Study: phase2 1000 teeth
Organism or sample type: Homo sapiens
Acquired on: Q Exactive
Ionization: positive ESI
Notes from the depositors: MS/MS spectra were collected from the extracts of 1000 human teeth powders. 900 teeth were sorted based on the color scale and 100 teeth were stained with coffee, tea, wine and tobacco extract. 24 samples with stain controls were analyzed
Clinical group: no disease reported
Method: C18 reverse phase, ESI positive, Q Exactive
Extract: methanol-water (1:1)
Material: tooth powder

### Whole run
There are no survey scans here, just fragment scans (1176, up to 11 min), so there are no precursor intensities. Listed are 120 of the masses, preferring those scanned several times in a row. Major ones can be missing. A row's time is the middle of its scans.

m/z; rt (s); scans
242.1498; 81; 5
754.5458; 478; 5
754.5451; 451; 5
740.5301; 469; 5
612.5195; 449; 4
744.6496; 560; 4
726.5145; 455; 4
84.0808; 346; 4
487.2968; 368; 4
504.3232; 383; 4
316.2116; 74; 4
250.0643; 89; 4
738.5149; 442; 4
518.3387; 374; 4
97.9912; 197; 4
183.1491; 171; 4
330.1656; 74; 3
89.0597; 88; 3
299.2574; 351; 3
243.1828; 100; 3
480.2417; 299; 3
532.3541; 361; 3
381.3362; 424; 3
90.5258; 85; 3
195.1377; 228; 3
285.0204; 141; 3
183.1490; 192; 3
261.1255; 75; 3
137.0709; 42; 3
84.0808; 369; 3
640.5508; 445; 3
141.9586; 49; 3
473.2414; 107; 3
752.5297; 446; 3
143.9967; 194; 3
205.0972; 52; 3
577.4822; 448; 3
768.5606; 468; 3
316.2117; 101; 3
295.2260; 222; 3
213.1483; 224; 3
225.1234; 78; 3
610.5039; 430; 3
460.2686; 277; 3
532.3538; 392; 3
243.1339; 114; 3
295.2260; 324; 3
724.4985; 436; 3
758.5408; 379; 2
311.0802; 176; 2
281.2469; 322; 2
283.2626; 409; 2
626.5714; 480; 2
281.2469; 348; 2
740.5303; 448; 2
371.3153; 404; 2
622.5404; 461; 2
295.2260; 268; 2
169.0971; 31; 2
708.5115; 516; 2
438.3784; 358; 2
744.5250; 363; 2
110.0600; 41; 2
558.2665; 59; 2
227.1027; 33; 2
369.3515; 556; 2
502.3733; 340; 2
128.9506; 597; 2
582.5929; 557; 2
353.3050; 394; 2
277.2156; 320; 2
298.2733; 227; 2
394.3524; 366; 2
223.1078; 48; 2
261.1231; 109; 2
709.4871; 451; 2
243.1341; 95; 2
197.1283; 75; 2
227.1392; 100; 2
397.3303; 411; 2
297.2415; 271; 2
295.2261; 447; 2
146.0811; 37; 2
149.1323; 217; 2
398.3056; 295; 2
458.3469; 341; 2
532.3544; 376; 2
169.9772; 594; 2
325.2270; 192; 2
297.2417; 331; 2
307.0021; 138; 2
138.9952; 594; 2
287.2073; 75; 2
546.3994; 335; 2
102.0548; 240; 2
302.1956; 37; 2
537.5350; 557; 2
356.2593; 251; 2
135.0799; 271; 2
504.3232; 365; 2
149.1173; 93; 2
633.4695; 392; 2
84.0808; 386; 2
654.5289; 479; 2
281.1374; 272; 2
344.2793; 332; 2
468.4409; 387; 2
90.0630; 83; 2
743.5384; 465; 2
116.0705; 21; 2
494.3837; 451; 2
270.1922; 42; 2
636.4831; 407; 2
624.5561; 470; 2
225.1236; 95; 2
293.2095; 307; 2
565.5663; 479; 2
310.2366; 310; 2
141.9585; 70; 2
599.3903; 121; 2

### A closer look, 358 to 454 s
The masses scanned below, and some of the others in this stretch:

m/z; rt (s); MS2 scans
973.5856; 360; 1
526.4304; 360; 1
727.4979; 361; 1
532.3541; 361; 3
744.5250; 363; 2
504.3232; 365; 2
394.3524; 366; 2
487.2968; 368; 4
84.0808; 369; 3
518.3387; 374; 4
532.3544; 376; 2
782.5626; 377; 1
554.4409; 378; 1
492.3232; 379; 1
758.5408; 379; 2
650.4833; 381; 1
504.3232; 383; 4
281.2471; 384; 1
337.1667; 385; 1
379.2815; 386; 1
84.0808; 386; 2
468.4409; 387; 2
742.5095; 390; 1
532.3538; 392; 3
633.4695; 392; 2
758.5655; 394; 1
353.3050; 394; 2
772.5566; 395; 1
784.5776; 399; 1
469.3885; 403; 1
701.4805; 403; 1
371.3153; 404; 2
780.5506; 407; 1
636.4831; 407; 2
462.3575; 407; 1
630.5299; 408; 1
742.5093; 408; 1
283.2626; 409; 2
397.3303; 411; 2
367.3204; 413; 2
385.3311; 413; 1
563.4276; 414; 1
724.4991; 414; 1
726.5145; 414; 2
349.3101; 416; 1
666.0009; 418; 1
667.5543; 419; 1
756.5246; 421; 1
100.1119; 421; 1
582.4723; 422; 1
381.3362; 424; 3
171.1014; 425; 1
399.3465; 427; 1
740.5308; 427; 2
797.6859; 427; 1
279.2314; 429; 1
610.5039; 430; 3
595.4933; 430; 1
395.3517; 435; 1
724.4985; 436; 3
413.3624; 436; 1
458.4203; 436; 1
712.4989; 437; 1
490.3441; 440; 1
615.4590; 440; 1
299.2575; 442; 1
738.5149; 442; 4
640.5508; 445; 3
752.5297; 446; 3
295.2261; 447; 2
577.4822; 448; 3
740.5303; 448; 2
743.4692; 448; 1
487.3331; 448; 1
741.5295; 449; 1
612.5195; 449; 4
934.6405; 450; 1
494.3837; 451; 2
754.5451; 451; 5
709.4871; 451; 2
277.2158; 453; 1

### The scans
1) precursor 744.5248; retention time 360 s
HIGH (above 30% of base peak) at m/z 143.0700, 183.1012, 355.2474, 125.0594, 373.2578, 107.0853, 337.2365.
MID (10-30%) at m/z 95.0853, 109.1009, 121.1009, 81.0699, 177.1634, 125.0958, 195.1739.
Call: Likely formula C40H70O11 ([M+NH4]+, ion C40H74NO11+). (p = 0.97).
Fragment ions: 373.2578: C20H37O6+ | 355.2474: C20H35O5+ | 337.2365: C20H33O4+ | 195.1739: C13H23O+ | 183.1012: C10H15O3+ | 177.1634: C13H21+ | 143.0700: C7H11O3+ | 125.0958: C8H13O+ | 125.0594: C7H9O2+ | 121.1009: C9H13+ | 109.1009: C8H13+ | 107.0853: C8H11+ | 95.0853: C7H11+ | 81.0699: C6H9+

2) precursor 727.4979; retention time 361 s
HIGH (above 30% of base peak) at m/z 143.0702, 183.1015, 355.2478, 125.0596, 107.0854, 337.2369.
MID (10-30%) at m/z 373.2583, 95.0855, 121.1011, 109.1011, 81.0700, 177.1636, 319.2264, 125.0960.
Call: Appears at about the same time as scan 1, and the two masses fit one molecule, C40H70O11, as [M+NH4]+ there and [M+H]+ here. The ion is then C40H71O11+.
Fragment ions: 373.2583: C20H37O6+ | 355.2478: C20H35O5+ | 337.2369: C20H33O4+ | 319.2264: C20H31O3+ | 183.1015: C10H15O3+ | 177.1636: C13H21+ | 143.0702: C7H11O3+ | 125.0960: C8H13O+ | 125.0596: C7H9O2+ | 121.1011: C9H13+ | 109.1011: C8H13+ | 107.0854: C8H11+ | 95.0855: C7H11+ | 81.0700: C6H9+

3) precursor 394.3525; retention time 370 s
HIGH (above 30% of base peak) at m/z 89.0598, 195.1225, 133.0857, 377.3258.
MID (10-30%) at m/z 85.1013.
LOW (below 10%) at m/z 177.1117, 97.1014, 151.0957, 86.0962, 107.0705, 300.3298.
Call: Likely formula C21H44O5 ([M+NH4]+, ion C21H48NO5+). (p = 0.96). Class: Organooxygen compounds.
Ranked candidates for C21H44O5 [M+NH4]+: 2-[2-[2-(2-tridecoxyethoxy)ethoxy]ethoxy]ethanol, CCCCCCCCCCCCCOCCOCCOCCOCCO: 13% | 2-[2-[2-(2-tridecan-7-yloxyethoxy)ethoxy]ethoxy]ethanol, CCCCCCC(CCCCCC)OCCOCCOCCOCCO: 6% | CCCCCCCCCCCC(C)OCCOCCOCCOCCO (in silico): 4% | something else: 77%
Fragment ions: 377.3258: C21H45O5+ | 195.1225: C8H19O5+ | 151.0957: C6H15O4+ | 97.1014: C7H13+ | 85.1013: C6H13+

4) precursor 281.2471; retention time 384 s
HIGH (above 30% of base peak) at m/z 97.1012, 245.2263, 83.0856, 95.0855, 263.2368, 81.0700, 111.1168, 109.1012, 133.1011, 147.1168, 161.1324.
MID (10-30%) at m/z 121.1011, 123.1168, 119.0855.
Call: Ion formula C18H33O2+; adduct and structure open. (p = 1.00). Class: Fatty Acyls.
Fragment ions: 263.2368: C18H31O+ | 245.2263: C18H29+ | 147.1168: C11H15+ | 133.1011: C10H13+ | 123.1168: C9H15+ | 121.1011: C9H13+ | 119.0855: C9H11+ | 111.1168: C8H15+ | 109.1012: C8H13+ | 97.1012: C7H13+ | 95.0855: C7H11+ | 83.0856: C6H11+ | 81.0700: C6H9+

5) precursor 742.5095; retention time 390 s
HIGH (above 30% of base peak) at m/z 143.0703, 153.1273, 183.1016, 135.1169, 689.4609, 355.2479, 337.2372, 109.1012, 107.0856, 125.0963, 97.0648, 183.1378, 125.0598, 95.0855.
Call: Ion formula C40H72NO11+; adduct and structure open. (p = 0.99).
Fragment ions: 689.4609: C40H65O9+ | 355.2479: C20H35O5+ | 337.2372: C20H33O4+ | 183.1378: C11H19O2+ | 183.1016: C10H15O3+ | 153.1273: C10H17O+ | 143.0703: C7H11O3+ | 135.1169: C10H15+ | 125.0963: C8H13O+ | 125.0598: C7H9O2+ | 109.1012: C8H13+ | 107.0856: C8H11+ | 97.0648: C6H9O+ | 95.0855: C7H11+

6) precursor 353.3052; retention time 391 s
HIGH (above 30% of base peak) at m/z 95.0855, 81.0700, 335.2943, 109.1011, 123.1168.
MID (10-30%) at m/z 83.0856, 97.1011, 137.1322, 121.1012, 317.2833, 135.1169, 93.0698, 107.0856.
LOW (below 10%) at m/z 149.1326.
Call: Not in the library, but it fragments like FA 20:2 offset by +44.0262 = +C2H4O. Likely C22H40O3, observed as [M+H]+. The scaffold is a hypothesis.
Fragment ions: 335.2943: C22H39O2+ | 317.2833: C22H37O+ | 149.1326: C11H17+ | 137.1322: C10H17+ | 135.1169: C10H15+ | 123.1168: C9H15+ | 121.1012: C9H13+ | 109.1011: C8H13+ | 107.0856: C8H11+ | 97.1011: C7H13+ | 95.0855: C7H11+ | 93.0698: C7H9+ | 83.0856: C6H11+ | 81.0700: C6H9+

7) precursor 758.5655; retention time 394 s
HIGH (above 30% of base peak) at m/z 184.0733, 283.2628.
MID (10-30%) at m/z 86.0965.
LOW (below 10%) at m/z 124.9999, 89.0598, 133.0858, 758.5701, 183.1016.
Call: PC 34:2, C42H80NO8P, [M+H]+; phosphatidylcholine by its class-specific fragments.
Fragment ions: 758.5701: C42H81NO8P+ (precursor) | 283.2628: C18H35O2+ | 184.0733: C5H15NO4P+ | 124.9999: C2H6O4P+ | 86.0965: C5H12N+

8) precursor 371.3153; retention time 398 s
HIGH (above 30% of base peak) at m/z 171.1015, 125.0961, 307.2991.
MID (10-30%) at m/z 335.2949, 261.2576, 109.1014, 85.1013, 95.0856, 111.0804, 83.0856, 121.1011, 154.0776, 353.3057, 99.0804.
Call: Best formula C22H42O4 as [M+H]+; not identified further.
Fragment ions: 353.3057: C22H41O3+ | 335.2949: C22H39O2+ | 307.2991: C21H39O+ | 261.2576: C19H33+ | 171.1015: C9H15O3+ | 125.0961: C8H13O+ | 121.1011: C9H13+ | 111.0804: C7H11O+ | 109.1014: C8H13+ | 99.0804: C6H11O+ | 95.0856: C7H11+ | 85.1013: C6H13+ | 83.0856: C6H11+

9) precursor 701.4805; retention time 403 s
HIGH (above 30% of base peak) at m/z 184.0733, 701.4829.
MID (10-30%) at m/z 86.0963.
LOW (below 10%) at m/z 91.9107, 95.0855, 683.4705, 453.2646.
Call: Fragments with one fitting formula: 95.0855 C7H11+, 86.0963 C5H12N+. No formula scored well. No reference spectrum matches.

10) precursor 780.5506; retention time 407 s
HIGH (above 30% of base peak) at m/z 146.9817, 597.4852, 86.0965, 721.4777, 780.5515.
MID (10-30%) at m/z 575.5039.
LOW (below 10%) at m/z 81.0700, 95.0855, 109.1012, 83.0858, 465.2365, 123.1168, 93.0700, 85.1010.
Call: Likely formula C42H80NO8P ([M+Na]+, ion C42H80NNaO8P+). (p = 0.99).
Fragment ions: 780.5515: C42H80NNaO8P+ (precursor) | 721.4777: C39H71NaO8P+ | 575.5039: C37H67O4+ | 146.9817: C2H5NaO4P+ | 109.1012: C8H13+ | 95.0855: C7H11+ | 86.0965: C5H12N+ | 81.0700: C6H9+

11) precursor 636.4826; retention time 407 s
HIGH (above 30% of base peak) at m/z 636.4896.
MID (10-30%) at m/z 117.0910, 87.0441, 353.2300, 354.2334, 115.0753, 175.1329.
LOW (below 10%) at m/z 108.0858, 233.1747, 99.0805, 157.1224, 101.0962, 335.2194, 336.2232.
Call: Fragments with one fitting formula: 157.1224 C9H17O2+, 117.0910 C6H13O2+, 115.0753 C6H11O2+, 101.0962 C6H13O+, 99.0805 C6H11O+, 87.0441 C4H7O2+. No formula scored well. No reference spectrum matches.

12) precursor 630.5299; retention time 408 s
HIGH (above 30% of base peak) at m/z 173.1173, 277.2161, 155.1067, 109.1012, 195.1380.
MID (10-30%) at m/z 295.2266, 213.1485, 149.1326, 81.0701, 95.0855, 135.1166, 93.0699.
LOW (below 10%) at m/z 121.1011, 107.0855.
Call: Tentative composition C36H72NO7+. This ion alone may not settle the call. (p = 0.82).
Fragment ions: 295.2266: C18H31O3+ | 277.2161: C18H29O2+ | 213.1485: C12H21O3+ | 195.1380: C12H19O2+ | 173.1173: C9H17O3+ | 155.1067: C9H15O2+ | 149.1326: C11H17+ | 135.1166: C10H15+ | 121.1011: C9H13+ | 109.1012: C8H13+ | 107.0855: C8H11+ | 95.0855: C7H11+ | 93.0699: C7H9+ | 81.0701: C6H9+

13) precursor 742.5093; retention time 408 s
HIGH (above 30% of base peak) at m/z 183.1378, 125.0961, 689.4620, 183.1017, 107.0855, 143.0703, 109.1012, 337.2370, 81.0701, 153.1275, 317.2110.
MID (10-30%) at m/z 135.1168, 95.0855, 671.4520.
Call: Likely formula C40H68O11 ([M+NH4]+, ion C40H72NO11+). (p = 0.99).
Ranked candidates for C40H68O11 [M+NH4]+: Nigericin, COC1CC(CC2CCC(C)C(C(C)C(=O)O)O2)OC2(OC(C)(C3CCC(C)(C4OC(C5OC(O)(CO)C(C)CC5C)CC4C)O3)CC2C)C1C: 14% | CC1CC(C)C(O)(CO)OC1C1CC(C)C(C2(C)CCC(C3(C)CC(C)C4(OC(CC5CCC(C)C(C(C)C(=O)O)O5)CC(CO)C4C)O3)O2)O1: 4% | Abierixin, COC1CC(CC(O)CCC(C)C=C(C)C(=O)O)OC2(OC(C)(C3CCC(C)(C4OC(C5OC(O)(CO)C(C)CC5C)CC4C)O3)CC2C)C1C: 3% | something else: 79%
Fragment ions: 689.4620: C40H65O9+ | 671.4520: C40H63O8+ | 337.2370: C20H33O4+ | 317.2110: C20H29O3+ | 183.1378: C11H19O2+ | 183.1017: C10H15O3+ | 153.1275: C10H17O+ | 143.0703: C7H11O3+ | 135.1168: C10H15+ | 125.0961: C8H13O+ | 109.1012: C8H13+ | 107.0855: C8H11+ | 95.0855: C7H11+ | 81.0701: C6H9+

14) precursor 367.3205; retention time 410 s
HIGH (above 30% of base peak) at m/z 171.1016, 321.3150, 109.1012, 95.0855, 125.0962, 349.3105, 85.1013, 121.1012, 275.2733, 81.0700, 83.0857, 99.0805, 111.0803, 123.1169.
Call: Ion formula C23H43O3+; adduct and structure open. (p = 0.97).
Fragment ions: 349.3105: C23H41O2+ | 321.3150: C22H41O+ | 275.2733: C20H35+ | 171.1016: C9H15O3+ | 125.0962: C8H13O+ | 123.1169: C9H15+ | 121.1012: C9H13+ | 111.0803: C7H11O+ | 109.1012: C8H13+ | 99.0805: C6H11O+ | 95.0855: C7H11+ | 85.1013: C6H13+ | 83.0857: C6H11+ | 81.0700: C6H9+

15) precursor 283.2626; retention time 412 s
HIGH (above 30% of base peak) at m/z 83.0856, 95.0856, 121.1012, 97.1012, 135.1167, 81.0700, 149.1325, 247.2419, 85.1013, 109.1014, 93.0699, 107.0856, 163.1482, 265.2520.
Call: Ion formula C18H35O2+; adduct and structure open. (p = 1.00).
Fragment ions: 265.2520: C18H33O+ | 247.2419: C18H31+ | 149.1325: C11H17+ | 135.1167: C10H15+ | 121.1012: C9H13+ | 109.1014: C8H13+ | 107.0856: C8H11+ | 97.1012: C7H13+ | 95.0856: C7H11+ | 93.0699: C7H9+ | 85.1013: C6H13+ | 83.0856: C6H11+ | 81.0700: C6H9+

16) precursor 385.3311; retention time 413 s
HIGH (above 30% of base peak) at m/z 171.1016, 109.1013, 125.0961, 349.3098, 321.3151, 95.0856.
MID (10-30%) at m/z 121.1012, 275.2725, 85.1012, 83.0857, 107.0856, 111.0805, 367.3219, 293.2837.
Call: Likely formula C23H44O4 ([M+H]+, ion C23H45O4+). (p = 0.84).
Fragment ions: 367.3219: C23H43O3+ | 349.3098: C23H41O2+ | 321.3151: C22H41O+ | 293.2837: C20H37O+ | 275.2725: C20H35+ | 171.1016: C9H15O3+ | 125.0961: C8H13O+ | 121.1012: C9H13+ | 111.0805: C7H11O+ | 109.1013: C8H13+ | 107.0856: C8H11+ | 95.0856: C7H11+ | 85.1012: C6H13+ | 83.0857: C6H11+

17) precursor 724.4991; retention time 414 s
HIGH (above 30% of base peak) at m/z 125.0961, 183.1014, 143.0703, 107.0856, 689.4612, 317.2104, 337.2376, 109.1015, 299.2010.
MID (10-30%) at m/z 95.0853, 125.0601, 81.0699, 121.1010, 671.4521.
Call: Likely formula C40H66O10 ([M+NH4]+, ion C40H70NO10+). (p = 0.96).
Fragment ions: 689.4612: C40H65O9+ | 671.4521: C40H63O8+ | 337.2376: C20H33O4+ | 317.2104: C20H29O3+ | 299.2010: C20H27O2+ | 183.1014: C10H15O3+ | 143.0703: C7H11O3+ | 125.0961: C8H13O+ | 125.0601: C7H9O2+ | 121.1010: C9H13+ | 109.1015: C8H13+ | 107.0856: C8H11+ | 95.0853: C7H11+ | 81.0699: C6H9+

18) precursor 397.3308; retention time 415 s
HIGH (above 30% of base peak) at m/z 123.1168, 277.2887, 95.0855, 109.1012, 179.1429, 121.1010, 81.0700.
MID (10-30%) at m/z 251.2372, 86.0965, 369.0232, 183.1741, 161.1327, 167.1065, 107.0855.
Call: Ion C24H45O4+; neutral C24H44O4, RDBE 3; structure open.
Fragment ions: 277.2887: C20H37+ | 251.2372: C17H31O+ | 183.1741: C12H23O+ | 179.1429: C12H19O+ | 167.1065: C10H15O2+ | 161.1327: C12H17+ | 123.1168: C9H15+ | 121.1010: C9H13+ | 109.1012: C8H13+ | 107.0855: C8H11+ | 95.0855: C7H11+ | 81.0700: C6H9+

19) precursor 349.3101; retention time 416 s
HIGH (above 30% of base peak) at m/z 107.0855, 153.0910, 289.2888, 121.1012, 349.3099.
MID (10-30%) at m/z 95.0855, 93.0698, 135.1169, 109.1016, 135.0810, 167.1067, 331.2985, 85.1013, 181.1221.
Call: Elutes with scan 16, and together they fit one molecule, C23H44O4, as [M+H]+ there and [M+H-2H2O]+ here. The ion is then C23H41O2+.
Fragment ions: 349.3099: C23H41O2+ (precursor) | 331.2985: C23H39O+ | 289.2888: C21H37+ | 181.1221: C11H17O2+ | 167.1067: C10H15O2+ | 153.0910: C9H13O2+ | 135.1169: C10H15+ | 135.0810: C9H11O+ | 121.1012: C9H13+ | 109.1016: C8H13+ | 107.0855: C8H11+ | 95.0855: C7H11+ | 93.0698: C7H9+ | 85.1013: C6H13+

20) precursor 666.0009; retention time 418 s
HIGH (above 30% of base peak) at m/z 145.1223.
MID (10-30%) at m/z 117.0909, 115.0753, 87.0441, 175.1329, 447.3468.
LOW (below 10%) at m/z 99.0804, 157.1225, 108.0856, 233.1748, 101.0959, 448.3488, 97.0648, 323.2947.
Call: Fragments with one fitting formula: 157.1225 C9H17O2+, 145.1223 C8H17O2+, 117.0909 C6H13O2+, 115.0753 C6H11O2+, 99.0804 C6H11O+, 87.0441 C4H7O2+. No formula scored well. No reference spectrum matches.

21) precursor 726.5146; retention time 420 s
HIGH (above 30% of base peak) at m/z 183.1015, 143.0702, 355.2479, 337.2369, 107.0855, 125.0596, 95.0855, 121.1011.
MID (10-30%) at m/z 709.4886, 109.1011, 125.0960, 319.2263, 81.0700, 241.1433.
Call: Ion formula C40H72NO10+; adduct and structure open. (p = 0.98).
Fragment ions: 709.4886: C40H69O10+ | 355.2479: C20H35O5+ | 337.2369: C20H33O4+ | 319.2263: C20H31O3+ | 241.1433: C13H21O4+ | 183.1015: C10H15O3+ | 143.0702: C7H11O3+ | 125.0960: C8H13O+ | 125.0596: C7H9O2+ | 121.1011: C9H13+ | 109.1011: C8H13+ | 107.0855: C8H11+ | 95.0855: C7H11+ | 81.0700: C6H9+

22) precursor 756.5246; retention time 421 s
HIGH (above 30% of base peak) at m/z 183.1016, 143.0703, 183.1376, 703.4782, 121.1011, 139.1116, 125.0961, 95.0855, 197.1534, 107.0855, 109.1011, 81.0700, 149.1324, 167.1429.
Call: Likely formula C41H70O11 ([M+NH4]+, ion C41H74NO11+). (p = 1.00).
Fragment ions: 703.4782: C41H67O9+ | 197.1534: C12H21O2+ | 183.1376: C11H19O2+ | 183.1016: C10H15O3+ | 167.1429: C11H19O+ | 149.1324: C11H17+ | 143.0703: C7H11O3+ | 139.1116: C9H15O+ | 125.0961: C8H13O+ | 121.1011: C9H13+ | 109.1011: C8H13+ | 107.0855: C8H11+ | 95.0855: C7H11+ | 81.0700: C6H9+

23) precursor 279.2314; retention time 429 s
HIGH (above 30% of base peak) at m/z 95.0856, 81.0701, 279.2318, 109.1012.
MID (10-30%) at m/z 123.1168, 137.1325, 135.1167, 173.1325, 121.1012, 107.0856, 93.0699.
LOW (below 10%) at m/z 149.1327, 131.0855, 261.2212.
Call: FA 18:3, C18H30O2, [M+H]+ (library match). (fatty acid).
Fragment ions: 279.2318: C18H31O2+ (precursor) | 261.2212: C18H29O+ | 149.1327: C11H17+ | 137.1325: C10H17+ | 135.1167: C10H15+ | 131.0855: C10H11+ | 123.1168: C9H15+ | 121.1012: C9H13+ | 109.1012: C8H13+ | 107.0856: C8H11+ | 95.0856: C7H11+ | 93.0699: C7H9+ | 81.0701: C6H9+

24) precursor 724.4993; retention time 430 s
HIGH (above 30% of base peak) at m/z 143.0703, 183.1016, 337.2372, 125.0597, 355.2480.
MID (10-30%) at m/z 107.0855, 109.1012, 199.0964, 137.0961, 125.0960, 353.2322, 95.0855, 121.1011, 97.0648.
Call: Likely formula C40H66O10 ([M+NH4]+, ion C40H70NO10+). (p = 0.98).
Fragment ions: 355.2480: C20H35O5+ | 353.2322: C20H33O5+ | 337.2372: C20H33O4+ | 199.0964: C10H15O4+ | 183.1016: C10H15O3+ | 143.0703: C7H11O3+ | 137.0961: C9H13O+ | 125.0960: C8H13O+ | 125.0597: C7H9O2+ | 121.1011: C9H13+ | 109.1012: C8H13+ | 107.0855: C8H11+ | 97.0648: C6H9O+ | 95.0855: C7H11+

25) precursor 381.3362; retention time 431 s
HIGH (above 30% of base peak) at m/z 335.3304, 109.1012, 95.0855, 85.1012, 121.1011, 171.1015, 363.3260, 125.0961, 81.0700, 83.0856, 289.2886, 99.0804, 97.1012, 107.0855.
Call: Ion formula C24H45O3+; adduct and structure open. (p = 0.98).
Fragment ions: 363.3260: C24H43O2+ | 335.3304: C23H43O+ | 289.2886: C21H37+ | 171.1015: C9H15O3+ | 125.0961: C8H13O+ | 121.1011: C9H13+ | 109.1012: C8H13+ | 107.0855: C8H11+ | 99.0804: C6H11O+ | 97.1012: C7H13+ | 95.0855: C7H11+ | 85.1012: C6H13+ | 83.0856: C6H11+ | 81.0700: C6H9+

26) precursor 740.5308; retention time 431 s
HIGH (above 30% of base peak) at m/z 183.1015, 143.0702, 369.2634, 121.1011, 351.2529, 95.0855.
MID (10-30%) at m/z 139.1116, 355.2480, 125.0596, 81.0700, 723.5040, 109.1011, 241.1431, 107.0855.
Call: Likely formula C41H70O10 ([M+NH4]+, ion C41H74NO10+). (p = 0.97).
Fragment ions: 723.5040: C41H71O10+ | 369.2634: C21H37O5+ | 355.2480: C20H35O5+ | 351.2529: C21H35O4+ | 241.1431: C13H21O4+ | 183.1015: C10H15O3+ | 143.0702: C7H11O3+ | 139.1116: C9H15O+ | 125.0596: C7H9O2+ | 121.1011: C9H13+ | 109.1011: C8H13+ | 107.0855: C8H11+ | 95.0855: C7H11+ | 81.0700: C6H9+

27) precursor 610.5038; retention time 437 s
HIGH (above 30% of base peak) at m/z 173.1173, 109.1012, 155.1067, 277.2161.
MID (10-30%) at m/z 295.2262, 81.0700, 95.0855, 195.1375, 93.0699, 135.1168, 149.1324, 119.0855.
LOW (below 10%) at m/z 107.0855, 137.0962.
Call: Likely formula C36H64O6 ([M+NH4]+, ion C36H68NO6+). (p = 0.97). Class: Fatty Acyls.
Fragment ions: 295.2262: C18H31O3+ | 277.2161: C18H29O2+ | 195.1375: C12H19O2+ | 173.1173: C9H17O3+ | 155.1067: C9H15O2+ | 149.1324: C11H17+ | 137.0962: C9H13O+ | 135.1168: C10H15+ | 119.0855: C9H11+ | 109.1012: C8H13+ | 107.0855: C8H11+ | 95.0855: C7H11+ | 93.0699: C7H9+ | 81.0700: C6H9+

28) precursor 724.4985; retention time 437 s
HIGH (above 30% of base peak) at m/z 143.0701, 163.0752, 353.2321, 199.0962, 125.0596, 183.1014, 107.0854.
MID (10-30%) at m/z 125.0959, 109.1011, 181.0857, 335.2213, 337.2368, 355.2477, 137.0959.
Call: Ion formula C40H70NO10+; adduct and structure open. (p = 0.99).
Fragment ions: 355.2477: C20H35O5+ | 353.2321: C20H33O5+ | 337.2368: C20H33O4+ | 335.2213: C20H31O4+ | 199.0962: C10H15O4+ | 183.1014: C10H15O3+ | 181.0857: C10H13O3+ | 163.0752: C10H11O2+ | 143.0701: C7H11O3+ | 137.0959: C9H13O+ | 125.0959: C8H13O+ | 125.0596: C7H9O2+ | 109.1011: C8H13+ | 107.0854: C8H11+

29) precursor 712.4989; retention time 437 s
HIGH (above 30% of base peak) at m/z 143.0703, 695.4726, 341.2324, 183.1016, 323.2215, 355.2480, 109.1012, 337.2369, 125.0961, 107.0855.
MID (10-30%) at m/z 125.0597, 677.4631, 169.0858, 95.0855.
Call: Likely formula C39H66O10 ([M+NH4]+, ion C39H70NO10+). (p = 0.95).
Fragment ions: 695.4726: C39H67O10+ | 677.4631: C39H65O9+ | 355.2480: C20H35O5+ | 341.2324: C19H33O5+ | 337.2369: C20H33O4+ | 323.2215: C19H31O4+ | 183.1016: C10H15O3+ | 169.0858: C9H13O3+ | 143.0703: C7H11O3+ | 125.0961: C8H13O+ | 125.0597: C7H9O2+ | 109.1012: C8H13+ | 107.0855: C8H11+ | 95.0855: C7H11+

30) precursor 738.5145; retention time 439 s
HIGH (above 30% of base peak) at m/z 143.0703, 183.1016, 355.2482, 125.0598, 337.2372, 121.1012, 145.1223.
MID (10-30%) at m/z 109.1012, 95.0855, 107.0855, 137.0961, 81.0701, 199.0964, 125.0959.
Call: Ion formula C41H72NO10+; adduct and structure open. (p = 0.93).
Fragment ions: 355.2482: C20H35O5+ | 337.2372: C20H33O4+ | 199.0964: C10H15O4+ | 183.1016: C10H15O3+ | 145.1223: C8H17O2+ | 143.0703: C7H11O3+ | 137.0961: C9H13O+ | 125.0959: C8H13O+ | 125.0598: C7H9O2+ | 121.1012: C9H13+ | 109.1012: C8H13+ | 107.0855: C8H11+ | 95.0855: C7H11+ | 81.0701: C6H9+

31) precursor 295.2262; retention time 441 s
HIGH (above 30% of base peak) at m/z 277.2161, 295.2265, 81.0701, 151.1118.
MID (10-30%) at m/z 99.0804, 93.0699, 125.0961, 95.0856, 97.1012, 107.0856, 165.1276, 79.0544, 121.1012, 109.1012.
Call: Ion formula C18H31O3+; adduct and structure open. (p = 1.00).
Fragment ions: 295.2265: C18H31O3+ (precursor) | 277.2161: C18H29O2+ | 165.1276: C11H17O+ | 151.1118: C10H15O+ | 125.0961: C8H13O+ | 121.1012: C9H13+ | 109.1012: C8H13+ | 107.0856: C8H11+ | 99.0804: C6H11O+ | 97.1012: C7H13+ | 95.0856: C7H11+ | 93.0699: C7H9+ | 81.0701: C6H9+ | 79.0544: C6H7+

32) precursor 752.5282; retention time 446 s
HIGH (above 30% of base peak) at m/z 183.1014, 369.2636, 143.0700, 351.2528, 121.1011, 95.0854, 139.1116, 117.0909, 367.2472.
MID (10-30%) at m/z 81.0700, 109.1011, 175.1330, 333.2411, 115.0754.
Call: Likely formula C42H70O10 ([M+NH4]+, ion C42H74NO10+). (p = 0.96).
Ranked candidates for C42H70O10 [M+NH4]+: 17-Epi-deoxy(O-8)-salinomycin, CCC(C(=O)O)C1CCC(C)C(C(C)C(O)C(C)C(=O)C(CC)C2OC3(C=CCC4(CCC(C)(C5CCC(O)(CC)C(C)O5)O4)O3)C(C)CC2C)O1: 13% | CCC1CCC(C2(C)CCC3(O2)OC2(CCC3=O)OC(C(CC)C(=O)C(C)C(O)C(C)C3OC(C(CC)C(=O)O)CCC3C)C(C)CC2C)OC1C: 3% | something else: 84%
Fragment ions: 369.2636: C21H37O5+ | 367.2472: C21H35O5+ | 351.2528: C21H35O4+ | 333.2411: C21H33O3+ | 183.1014: C10H15O3+ | 175.1330: C9H19O3+ | 143.0700: C7H11O3+ | 139.1116: C9H15O+ | 121.1011: C9H13+ | 117.0909: C6H13O2+ | 115.0754: C6H11O2+ | 109.1011: C8H13+ | 95.0854: C7H11+ | 81.0700: C6H9+

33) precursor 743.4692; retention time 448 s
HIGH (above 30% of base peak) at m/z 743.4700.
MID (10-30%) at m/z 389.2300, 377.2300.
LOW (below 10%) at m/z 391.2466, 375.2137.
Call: Likely formula C41H68O10 ([M+Na]+, ion C41H68NaO10+). (p = 0.73). Class: Hydroxy acids and derivatives.
Ranked candidates for C41H68O10 [M+Na]+: CC(=O)C1CC(CC(O)CCC(C)C=C(C)C(=O)O)OC2(OC(C)(C3CCC(C)(C4OC(C5OC(CO)C(C)CC5C)CC4C)O3)CC2C)C1C (in silico): 12% | CC(=O)C1CC(CCCCC(C)C=C(C)C(=O)O)OC2(OC(C)(C3CCC(C)(C4OC(C5OC(O)(CO)C(C)CC5C)CC4C)O3)CC2C)C1C (in silico): 6% | something else: 82%
Fragment ions: 743.4700: C41H68NaO10+ (precursor) | 389.2300: C21H34NaO5+ | 377.2300: C20H34NaO5+ | 375.2137: C20H32NaO5+

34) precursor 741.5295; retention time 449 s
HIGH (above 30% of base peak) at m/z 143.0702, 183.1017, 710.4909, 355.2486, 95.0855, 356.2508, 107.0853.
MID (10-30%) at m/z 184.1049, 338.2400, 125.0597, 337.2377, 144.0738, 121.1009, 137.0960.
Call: Tentative composition C41H74NO10+. The selected precursor is its M+1 isotope peak. (p = 0.72)

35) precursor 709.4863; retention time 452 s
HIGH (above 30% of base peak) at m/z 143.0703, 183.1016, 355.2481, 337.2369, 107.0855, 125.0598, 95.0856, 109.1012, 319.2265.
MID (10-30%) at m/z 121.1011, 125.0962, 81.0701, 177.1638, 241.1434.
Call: Ion formula C40H69O10+; adduct and structure open. (p = 1.00).
Fragment ions: 355.2481: C20H35O5+ | 337.2369: C20H33O4+ | 319.2265: C20H31O3+ | 241.1434: C13H21O4+ | 183.1016: C10H15O3+ | 177.1638: C13H21+ | 143.0703: C7H11O3+ | 125.0962: C8H13O+ | 125.0598: C7H9O2+ | 121.1011: C9H13+ | 109.1012: C8H13+ | 107.0855: C8H11+ | 95.0856: C7H11+ | 81.0701: C6H9+

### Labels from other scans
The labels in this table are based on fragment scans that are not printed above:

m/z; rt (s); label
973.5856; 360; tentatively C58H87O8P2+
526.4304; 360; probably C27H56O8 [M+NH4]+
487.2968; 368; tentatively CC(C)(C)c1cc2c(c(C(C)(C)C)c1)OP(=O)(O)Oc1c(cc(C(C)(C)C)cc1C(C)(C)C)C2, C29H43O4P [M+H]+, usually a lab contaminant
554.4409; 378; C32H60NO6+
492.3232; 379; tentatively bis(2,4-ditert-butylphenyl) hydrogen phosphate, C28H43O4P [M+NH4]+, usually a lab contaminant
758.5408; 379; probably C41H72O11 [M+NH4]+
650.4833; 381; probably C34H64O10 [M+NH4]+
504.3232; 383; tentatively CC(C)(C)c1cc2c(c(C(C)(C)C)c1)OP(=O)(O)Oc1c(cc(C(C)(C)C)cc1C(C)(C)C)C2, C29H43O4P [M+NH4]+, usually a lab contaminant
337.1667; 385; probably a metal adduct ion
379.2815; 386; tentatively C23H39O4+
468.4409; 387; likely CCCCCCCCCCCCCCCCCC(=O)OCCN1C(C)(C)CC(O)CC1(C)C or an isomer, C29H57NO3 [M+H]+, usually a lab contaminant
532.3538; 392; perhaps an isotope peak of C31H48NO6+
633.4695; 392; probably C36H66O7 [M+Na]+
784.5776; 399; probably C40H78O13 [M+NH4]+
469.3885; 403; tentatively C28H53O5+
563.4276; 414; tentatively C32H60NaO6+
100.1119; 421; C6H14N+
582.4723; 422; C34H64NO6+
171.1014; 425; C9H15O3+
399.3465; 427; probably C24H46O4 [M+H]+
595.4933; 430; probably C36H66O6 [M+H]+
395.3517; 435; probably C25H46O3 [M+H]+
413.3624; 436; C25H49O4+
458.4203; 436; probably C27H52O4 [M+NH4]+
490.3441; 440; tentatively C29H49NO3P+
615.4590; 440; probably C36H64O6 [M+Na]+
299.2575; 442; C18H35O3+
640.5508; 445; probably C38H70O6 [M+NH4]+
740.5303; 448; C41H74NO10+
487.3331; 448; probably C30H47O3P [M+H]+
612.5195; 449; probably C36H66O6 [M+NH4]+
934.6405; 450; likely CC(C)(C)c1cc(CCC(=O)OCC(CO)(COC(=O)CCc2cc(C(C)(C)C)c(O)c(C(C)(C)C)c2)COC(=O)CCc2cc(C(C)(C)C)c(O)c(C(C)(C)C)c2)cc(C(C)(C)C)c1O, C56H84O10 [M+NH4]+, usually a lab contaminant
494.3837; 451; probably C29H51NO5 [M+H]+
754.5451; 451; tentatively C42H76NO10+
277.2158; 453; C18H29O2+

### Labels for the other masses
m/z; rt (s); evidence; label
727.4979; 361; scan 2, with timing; probably [M+H]+ of the molecule that gives 744.5250 (C40H70O11)
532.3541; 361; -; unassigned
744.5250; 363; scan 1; probably C40H70O11 [M+NH4]+
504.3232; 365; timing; probably [M+NH4]+ of the molecule that gives 487.2968 (C29H43O4P), usually a lab contaminant
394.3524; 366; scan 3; probably C21H44O5 [M+NH4]+
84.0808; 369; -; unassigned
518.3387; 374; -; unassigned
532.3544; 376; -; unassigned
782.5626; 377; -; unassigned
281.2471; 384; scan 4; C18H33O2+
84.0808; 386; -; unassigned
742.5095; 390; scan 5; C40H72NO11+
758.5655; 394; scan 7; PC 34:2, C42H80NO8P [M+H]+
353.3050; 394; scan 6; probably C22H40O3 [M+H]+
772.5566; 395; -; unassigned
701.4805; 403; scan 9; unassigned
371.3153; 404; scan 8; probably C22H42O4 [M+H]+
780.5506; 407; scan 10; probably C42H80NO8P [M+Na]+
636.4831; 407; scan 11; unassigned
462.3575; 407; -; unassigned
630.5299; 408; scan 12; tentatively C36H72NO7+
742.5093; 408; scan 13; probably C40H68O11 [M+NH4]+
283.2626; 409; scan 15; C18H35O2+
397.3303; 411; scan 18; C24H45O4+
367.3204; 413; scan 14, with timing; probably [M+H-H2O]+ of the molecule that gives 385.3311 (C23H44O4)
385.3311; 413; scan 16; probably C23H44O4 [M+H]+
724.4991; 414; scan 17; probably C40H66O10 [M+NH4]+
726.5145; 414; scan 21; C40H72NO10+
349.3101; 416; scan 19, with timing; probably [M+H-2H2O]+ of the molecule that gives 385.3311 (C23H44O4)
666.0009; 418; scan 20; unassigned
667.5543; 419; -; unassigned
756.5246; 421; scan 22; probably C41H70O11 [M+NH4]+
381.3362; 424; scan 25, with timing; probably [M+H-H2O]+ of the molecule that gives 399.3465 (C24H46O4)
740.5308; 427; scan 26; probably C41H70O10 [M+NH4]+
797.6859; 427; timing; probably [2M+H]+ of the molecule that gives 399.3465 (C24H46O4)
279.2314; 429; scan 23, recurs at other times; putatively FA 18:3, C18H30O2 [M+H]+ (perhaps background, or a peak's tail)
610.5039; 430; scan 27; probably C36H64O6 [M+NH4]+
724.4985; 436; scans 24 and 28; probably C40H66O10 [M+NH4]+
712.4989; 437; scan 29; probably C39H66O10 [M+NH4]+
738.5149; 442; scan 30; C41H72NO10+
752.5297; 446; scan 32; probably C42H70O10 [M+NH4]+
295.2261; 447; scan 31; C18H31O3+
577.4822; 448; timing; probably [M+H-H2O]+ of the molecule that gives 612.5195 (C36H66O6)
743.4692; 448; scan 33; probably C41H68O10 [M+Na]+
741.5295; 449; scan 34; perhaps an isotope peak of C41H74NO10+
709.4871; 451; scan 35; C40H69O10+

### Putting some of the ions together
- At 363 s, 2 masses probably come from one molecule, C40H70O11: 744.5250 [M+NH4]+ and 727.4979 [M+H]+.
- At 368 s, 2 masses probably come from one molecule, tentatively CC(C)(C)c1cc2c(c(C(C)(C)C)c1)OP(=O)(O)Oc1c(cc(C(C)(C)C)cc1C(C)(C)C)C2 (C29H43O4P), usually a lab contaminant: 487.2968 [M+H]+ and 504.3232 [M+NH4]+.
- At 413 s, 3 masses probably come from one molecule, C23H44O4: 385.3311 [M+H]+, 367.3204 [M+H-H2O]+ and 349.3101 [M+H-2H2O]+.
- At 427 s, 3 masses probably come from one molecule, C24H46O4: 399.3465 [M+H]+, 381.3362 [M+H-H2O]+ and 797.6859 [2M+H]+.
- At 449 s, 2 masses probably come from one molecule, C36H66O6: 612.5195 [M+NH4]+ and 577.4822 [M+H-H2O]+.